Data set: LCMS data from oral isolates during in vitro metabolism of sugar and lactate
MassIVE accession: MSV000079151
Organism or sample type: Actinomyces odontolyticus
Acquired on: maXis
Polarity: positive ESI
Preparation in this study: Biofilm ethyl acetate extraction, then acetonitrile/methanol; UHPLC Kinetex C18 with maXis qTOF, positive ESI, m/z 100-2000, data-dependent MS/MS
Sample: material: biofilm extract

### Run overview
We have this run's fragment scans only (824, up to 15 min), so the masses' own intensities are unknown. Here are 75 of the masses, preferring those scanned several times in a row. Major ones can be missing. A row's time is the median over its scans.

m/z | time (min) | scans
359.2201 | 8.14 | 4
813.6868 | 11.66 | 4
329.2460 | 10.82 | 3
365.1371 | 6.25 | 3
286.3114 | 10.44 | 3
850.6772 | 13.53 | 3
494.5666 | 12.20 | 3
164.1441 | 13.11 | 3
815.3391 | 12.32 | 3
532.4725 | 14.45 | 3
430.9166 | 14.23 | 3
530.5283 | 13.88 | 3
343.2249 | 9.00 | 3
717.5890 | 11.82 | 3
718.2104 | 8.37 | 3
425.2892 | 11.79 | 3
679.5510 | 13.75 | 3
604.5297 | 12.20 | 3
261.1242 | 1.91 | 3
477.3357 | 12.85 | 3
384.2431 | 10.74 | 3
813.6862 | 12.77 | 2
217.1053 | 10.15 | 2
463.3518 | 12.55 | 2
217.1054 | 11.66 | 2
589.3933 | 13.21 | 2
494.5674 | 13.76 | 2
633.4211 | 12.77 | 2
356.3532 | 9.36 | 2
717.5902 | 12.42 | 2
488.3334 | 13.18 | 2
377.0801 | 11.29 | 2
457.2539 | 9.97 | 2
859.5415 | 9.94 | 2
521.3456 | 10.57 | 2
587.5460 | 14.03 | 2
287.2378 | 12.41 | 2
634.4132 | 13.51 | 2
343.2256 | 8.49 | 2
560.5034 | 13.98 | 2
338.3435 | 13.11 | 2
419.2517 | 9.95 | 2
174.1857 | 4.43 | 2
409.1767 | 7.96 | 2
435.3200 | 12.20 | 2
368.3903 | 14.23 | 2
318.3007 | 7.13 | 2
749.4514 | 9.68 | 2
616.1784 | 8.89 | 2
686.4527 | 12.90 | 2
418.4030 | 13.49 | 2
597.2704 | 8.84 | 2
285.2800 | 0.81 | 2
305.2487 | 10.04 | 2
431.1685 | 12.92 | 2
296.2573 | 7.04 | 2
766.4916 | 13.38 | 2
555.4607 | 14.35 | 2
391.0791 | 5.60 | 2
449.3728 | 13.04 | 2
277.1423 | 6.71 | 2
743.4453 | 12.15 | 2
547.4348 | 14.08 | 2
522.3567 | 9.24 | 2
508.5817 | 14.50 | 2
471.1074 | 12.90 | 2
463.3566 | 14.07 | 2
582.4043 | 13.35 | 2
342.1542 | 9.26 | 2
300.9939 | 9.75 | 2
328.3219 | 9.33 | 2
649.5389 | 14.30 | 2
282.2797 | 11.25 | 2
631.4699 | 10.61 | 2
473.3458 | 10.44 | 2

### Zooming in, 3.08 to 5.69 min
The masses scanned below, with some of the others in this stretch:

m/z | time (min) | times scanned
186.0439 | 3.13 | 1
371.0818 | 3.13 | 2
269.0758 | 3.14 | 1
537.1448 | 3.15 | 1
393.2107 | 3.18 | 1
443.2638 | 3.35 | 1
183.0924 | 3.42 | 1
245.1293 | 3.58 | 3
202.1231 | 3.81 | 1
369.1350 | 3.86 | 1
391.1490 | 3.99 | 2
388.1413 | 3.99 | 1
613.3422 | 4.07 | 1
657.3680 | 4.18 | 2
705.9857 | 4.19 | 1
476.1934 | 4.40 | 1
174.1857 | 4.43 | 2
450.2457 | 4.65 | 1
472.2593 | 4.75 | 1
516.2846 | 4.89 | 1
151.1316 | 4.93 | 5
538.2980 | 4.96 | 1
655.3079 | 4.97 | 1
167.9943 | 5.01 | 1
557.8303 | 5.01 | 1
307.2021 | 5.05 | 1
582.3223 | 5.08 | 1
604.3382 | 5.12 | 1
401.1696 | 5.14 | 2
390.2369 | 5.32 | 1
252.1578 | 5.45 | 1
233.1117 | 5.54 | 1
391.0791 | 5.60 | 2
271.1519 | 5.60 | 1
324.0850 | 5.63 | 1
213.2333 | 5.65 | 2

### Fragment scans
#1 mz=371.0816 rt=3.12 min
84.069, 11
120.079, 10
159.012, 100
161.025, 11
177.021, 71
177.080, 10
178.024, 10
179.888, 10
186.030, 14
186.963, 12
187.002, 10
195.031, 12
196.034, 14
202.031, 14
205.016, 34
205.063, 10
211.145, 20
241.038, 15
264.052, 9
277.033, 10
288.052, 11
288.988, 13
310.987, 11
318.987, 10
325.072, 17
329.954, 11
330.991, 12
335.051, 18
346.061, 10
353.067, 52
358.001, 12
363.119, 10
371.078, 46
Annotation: Precursor loses H2O to 353.067, CH2O2 to 325.072.

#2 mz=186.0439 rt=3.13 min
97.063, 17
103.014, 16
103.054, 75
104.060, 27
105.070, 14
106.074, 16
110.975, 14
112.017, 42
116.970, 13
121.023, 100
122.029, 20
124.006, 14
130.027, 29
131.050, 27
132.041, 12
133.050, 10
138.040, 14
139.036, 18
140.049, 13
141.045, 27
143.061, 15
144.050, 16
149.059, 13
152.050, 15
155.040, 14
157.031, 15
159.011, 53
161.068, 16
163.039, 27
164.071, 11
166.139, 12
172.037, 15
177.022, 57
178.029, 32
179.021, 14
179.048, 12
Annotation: Precursor loses CH4S to 138.040.

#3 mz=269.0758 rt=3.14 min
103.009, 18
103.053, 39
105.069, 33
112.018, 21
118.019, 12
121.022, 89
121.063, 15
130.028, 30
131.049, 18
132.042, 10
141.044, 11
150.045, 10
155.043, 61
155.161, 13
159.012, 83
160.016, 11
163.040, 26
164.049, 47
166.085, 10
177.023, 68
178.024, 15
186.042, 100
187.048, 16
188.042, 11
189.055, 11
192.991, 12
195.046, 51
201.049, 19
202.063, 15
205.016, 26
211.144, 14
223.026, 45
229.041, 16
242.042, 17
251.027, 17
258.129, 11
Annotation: Likely calcium adduct ion: CaC11H19NO2S+. (p = 0.57)

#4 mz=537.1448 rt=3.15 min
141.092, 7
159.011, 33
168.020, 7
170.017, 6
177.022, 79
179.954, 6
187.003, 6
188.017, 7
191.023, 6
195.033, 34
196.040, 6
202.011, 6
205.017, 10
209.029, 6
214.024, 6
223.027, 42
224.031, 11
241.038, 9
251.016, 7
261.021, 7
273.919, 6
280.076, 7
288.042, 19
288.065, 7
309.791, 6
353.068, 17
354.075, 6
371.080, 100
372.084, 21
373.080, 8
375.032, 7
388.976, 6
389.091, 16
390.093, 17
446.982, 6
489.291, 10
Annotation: Tentative formulas, best first: C25H29O11S+, score 0.16.

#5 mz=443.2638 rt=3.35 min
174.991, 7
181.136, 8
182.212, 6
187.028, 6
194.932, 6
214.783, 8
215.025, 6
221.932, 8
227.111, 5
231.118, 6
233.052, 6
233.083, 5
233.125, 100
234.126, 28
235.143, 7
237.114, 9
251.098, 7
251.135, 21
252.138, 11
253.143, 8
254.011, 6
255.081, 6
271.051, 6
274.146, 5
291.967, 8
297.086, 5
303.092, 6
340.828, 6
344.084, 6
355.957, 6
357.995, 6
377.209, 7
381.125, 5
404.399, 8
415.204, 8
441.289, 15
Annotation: Composition C22H36N4NaO4+; not identified further. This scan alone may not settle the call. (p = 0.95).
Fragment ions: 252.138 = C15H19NNaO+; 251.135 = C11H20N2NaO3+; 251.098 = C10H16N2NaO4+; 233.052 = C9H10N2NaO4+; 231.118 = C18H15+

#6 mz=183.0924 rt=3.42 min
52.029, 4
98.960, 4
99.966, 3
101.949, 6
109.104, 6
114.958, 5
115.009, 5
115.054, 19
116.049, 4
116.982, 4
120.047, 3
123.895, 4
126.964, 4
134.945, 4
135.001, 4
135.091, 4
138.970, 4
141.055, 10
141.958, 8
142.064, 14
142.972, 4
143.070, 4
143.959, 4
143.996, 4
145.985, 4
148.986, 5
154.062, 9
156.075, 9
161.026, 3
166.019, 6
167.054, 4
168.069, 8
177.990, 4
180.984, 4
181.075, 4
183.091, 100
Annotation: Tentative composition C12H11N2+.

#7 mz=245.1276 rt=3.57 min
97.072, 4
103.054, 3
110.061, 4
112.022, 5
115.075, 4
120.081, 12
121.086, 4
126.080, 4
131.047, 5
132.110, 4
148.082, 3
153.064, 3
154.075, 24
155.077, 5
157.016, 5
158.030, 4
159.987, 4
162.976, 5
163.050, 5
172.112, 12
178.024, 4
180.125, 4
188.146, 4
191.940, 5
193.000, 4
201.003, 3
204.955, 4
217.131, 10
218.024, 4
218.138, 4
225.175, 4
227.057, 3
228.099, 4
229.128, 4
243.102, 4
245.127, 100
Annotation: Tentative composition C14H17N2O2+.

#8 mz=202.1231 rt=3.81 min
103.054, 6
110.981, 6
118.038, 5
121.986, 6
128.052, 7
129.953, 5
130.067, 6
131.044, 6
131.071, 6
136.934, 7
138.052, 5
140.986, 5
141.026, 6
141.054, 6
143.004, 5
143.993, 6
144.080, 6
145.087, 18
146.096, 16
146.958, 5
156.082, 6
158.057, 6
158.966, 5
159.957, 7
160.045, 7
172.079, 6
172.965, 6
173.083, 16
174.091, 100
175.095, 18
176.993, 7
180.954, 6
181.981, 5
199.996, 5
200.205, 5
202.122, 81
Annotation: C13H16NO+; most likely C13H15NO as [M+H]+. No structure assigned. (p = 0.81).
Fragment ions: 202.122 = C13H16NO+ (precursor); 174.091 = C11H12NO+; 156.082 = C11H10N+; 146.096 = C10H12N+; 144.080 = C10H10N+; 130.067 = C9H8N+; 103.054 = C8H7+
Chance of each structure for C13H15NO [M+H]+: 6-ethoxy-2,4-dimethylquinoline, CCOc1ccc2nc(C)cc(C)c2c1 (0.20); not listed (0.80)

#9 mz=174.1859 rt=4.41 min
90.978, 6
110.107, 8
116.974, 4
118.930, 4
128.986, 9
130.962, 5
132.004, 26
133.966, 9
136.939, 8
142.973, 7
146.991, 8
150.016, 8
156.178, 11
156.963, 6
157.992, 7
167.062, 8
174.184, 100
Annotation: Tentative composition C10H24NO+. This scan alone may not settle the call.

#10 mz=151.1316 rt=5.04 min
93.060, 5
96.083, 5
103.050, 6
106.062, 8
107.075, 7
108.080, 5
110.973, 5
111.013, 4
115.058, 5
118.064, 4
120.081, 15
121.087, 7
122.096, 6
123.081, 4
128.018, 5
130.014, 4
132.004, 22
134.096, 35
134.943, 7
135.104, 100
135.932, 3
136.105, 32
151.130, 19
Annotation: Tentative composition C10H16N+. What was isolated is the M+1 isotope of that ion. (p = 0.90)

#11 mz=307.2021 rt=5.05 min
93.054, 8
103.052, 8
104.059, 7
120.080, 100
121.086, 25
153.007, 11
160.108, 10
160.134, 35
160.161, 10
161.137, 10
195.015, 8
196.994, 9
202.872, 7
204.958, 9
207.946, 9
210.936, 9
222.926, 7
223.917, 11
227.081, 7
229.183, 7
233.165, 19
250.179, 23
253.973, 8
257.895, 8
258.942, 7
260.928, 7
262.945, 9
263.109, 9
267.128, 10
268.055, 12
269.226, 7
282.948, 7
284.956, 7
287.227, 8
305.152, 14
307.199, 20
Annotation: C17H27N2O3+; most likely C17H26N2O3 as [M+H]+. No structure assigned. (p = 0.77). Likely class: Carboxylic acids and derivatives.
Fragment ions: 307.199 = C17H27N2O3+ (precursor); 250.179 = C15H24NO2+; 233.165 = C14H21N2O+; 160.134 = C8H18NO2+; 120.080 = C8H10N+; 103.052 = C8H7+; 93.054 = C3H9O3+

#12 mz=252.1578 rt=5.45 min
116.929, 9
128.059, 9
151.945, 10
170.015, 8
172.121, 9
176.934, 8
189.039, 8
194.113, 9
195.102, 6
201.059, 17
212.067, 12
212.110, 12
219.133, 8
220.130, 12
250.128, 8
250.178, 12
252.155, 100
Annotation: Composition C12H23NNaO3+; not identified further. Another ion of the same compound would help confirm this.

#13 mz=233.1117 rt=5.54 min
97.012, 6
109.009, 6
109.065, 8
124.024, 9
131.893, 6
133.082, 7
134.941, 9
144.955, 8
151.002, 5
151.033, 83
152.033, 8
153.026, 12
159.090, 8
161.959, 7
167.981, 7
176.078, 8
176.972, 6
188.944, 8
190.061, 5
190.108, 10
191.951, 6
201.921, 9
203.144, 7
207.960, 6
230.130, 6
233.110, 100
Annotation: Tentatively N-Cyclohexyl-1,3-benzothiazol-2-amine, c1ccc2sc(NC3CCCCC3)nc2c1 or a related isomer (C13H16N2S, [M+H]+). (p = 0.57).
Fragment ions: 233.110 = C13H17N2S+ (precursor); 159.090 = C10H11N2+; 151.033 = C7H7N2S+; 109.009 = C6H5S+; 97.012 = C5H5S+
Chance of each structure for C13H16N2S [M+H]+: N-Cyclohexyl-1,3-benzothiazol-2-amine, c1ccc2sc(NC3CCCCC3)nc2c1 (0.43); not listed (0.57)

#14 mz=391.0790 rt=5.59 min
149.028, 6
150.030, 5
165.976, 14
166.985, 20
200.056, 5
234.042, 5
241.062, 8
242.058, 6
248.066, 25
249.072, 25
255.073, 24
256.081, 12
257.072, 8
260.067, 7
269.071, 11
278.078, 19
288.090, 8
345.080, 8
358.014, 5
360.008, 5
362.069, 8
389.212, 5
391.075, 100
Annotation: No annotation.

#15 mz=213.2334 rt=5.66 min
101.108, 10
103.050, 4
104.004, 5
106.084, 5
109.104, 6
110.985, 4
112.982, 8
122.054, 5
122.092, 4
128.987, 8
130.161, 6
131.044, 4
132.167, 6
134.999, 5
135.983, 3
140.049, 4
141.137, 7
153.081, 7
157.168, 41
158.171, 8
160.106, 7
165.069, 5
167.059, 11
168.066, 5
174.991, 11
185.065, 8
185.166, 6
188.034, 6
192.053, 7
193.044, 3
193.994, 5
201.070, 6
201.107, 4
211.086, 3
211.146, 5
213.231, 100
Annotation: Tentative composition C13H29N2+.

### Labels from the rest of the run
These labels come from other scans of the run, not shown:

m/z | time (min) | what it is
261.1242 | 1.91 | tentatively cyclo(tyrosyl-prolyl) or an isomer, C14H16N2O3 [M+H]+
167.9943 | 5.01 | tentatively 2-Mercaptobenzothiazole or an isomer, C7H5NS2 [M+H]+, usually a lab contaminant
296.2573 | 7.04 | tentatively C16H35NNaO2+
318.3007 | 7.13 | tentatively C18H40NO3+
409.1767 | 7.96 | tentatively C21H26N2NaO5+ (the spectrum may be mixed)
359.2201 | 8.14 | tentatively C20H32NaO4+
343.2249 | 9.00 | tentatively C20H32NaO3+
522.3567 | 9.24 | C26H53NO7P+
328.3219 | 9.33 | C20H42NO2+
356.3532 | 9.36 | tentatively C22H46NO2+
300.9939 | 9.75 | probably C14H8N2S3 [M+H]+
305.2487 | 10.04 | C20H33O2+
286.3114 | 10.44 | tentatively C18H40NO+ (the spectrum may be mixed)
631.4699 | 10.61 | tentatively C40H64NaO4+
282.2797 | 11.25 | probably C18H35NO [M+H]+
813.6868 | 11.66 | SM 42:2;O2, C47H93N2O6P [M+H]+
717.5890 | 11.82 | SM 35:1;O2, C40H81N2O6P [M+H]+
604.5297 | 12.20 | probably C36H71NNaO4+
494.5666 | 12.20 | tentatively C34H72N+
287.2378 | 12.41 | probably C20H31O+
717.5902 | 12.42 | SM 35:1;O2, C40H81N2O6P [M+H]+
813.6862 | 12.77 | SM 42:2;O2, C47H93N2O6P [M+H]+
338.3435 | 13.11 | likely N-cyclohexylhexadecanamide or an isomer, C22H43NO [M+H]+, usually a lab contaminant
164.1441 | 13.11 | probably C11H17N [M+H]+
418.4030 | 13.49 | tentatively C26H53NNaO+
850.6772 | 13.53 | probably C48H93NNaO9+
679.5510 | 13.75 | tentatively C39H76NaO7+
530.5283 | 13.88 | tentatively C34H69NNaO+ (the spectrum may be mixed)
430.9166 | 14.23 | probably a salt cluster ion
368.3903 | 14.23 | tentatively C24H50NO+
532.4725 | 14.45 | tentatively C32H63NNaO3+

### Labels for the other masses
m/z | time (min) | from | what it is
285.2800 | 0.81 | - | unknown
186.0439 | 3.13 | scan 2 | unknown
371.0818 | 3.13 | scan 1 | unknown
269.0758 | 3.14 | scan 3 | probably a calcium adduct ion
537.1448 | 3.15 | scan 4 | unknown
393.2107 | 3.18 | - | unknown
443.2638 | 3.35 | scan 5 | probably C22H36N4NaO4+
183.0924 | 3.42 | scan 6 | tentatively C12H11N2+
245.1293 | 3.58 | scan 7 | tentatively C14H17N2O2+
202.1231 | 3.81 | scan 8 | probably C13H15NO [M+H]+
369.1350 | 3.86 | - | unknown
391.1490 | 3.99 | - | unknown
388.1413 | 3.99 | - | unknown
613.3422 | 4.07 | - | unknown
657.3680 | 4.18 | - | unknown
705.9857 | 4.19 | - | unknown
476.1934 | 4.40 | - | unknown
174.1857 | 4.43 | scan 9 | tentatively C10H24NO+
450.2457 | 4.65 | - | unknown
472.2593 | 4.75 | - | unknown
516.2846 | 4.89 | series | probably a PEG-type polymer or detergent, in a series with steps of C2H4O
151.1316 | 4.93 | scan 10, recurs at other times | perhaps an isotope peak of C10H16N+ (perhaps background, or a peak's tail)
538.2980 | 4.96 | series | probably a PEG-type polymer or detergent, in a series with steps of C2H4O
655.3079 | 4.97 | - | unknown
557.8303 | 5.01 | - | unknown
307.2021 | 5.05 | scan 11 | probably C17H26N2O3 [M+H]+
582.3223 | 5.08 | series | probably a PEG-type polymer or detergent, in a series with steps of C2H4O
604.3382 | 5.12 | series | probably a PEG-type polymer or detergent, in a series with steps of C2H4O
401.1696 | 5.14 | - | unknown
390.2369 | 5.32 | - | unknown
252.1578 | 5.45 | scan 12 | probably C12H23NNaO3+
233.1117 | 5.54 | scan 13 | tentatively N-Cyclohexyl-1,3-benzothiazol-2-amine or an isomer, C13H16N2S [M+H]+, usually a lab contaminant
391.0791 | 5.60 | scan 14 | unknown
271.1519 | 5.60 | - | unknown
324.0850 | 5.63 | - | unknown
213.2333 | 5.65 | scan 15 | tentatively C13H29N2+
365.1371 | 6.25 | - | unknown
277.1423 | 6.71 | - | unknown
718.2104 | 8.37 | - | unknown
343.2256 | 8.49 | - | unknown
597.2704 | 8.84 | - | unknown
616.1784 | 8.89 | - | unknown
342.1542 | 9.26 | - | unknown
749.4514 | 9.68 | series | probably a PEG-type polymer or detergent, in a series with steps of C2H4O
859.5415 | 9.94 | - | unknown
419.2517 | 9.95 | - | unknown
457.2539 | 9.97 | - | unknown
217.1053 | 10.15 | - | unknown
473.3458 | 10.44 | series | probably a PEG-type polymer or detergent, in a series with steps of C2H4O
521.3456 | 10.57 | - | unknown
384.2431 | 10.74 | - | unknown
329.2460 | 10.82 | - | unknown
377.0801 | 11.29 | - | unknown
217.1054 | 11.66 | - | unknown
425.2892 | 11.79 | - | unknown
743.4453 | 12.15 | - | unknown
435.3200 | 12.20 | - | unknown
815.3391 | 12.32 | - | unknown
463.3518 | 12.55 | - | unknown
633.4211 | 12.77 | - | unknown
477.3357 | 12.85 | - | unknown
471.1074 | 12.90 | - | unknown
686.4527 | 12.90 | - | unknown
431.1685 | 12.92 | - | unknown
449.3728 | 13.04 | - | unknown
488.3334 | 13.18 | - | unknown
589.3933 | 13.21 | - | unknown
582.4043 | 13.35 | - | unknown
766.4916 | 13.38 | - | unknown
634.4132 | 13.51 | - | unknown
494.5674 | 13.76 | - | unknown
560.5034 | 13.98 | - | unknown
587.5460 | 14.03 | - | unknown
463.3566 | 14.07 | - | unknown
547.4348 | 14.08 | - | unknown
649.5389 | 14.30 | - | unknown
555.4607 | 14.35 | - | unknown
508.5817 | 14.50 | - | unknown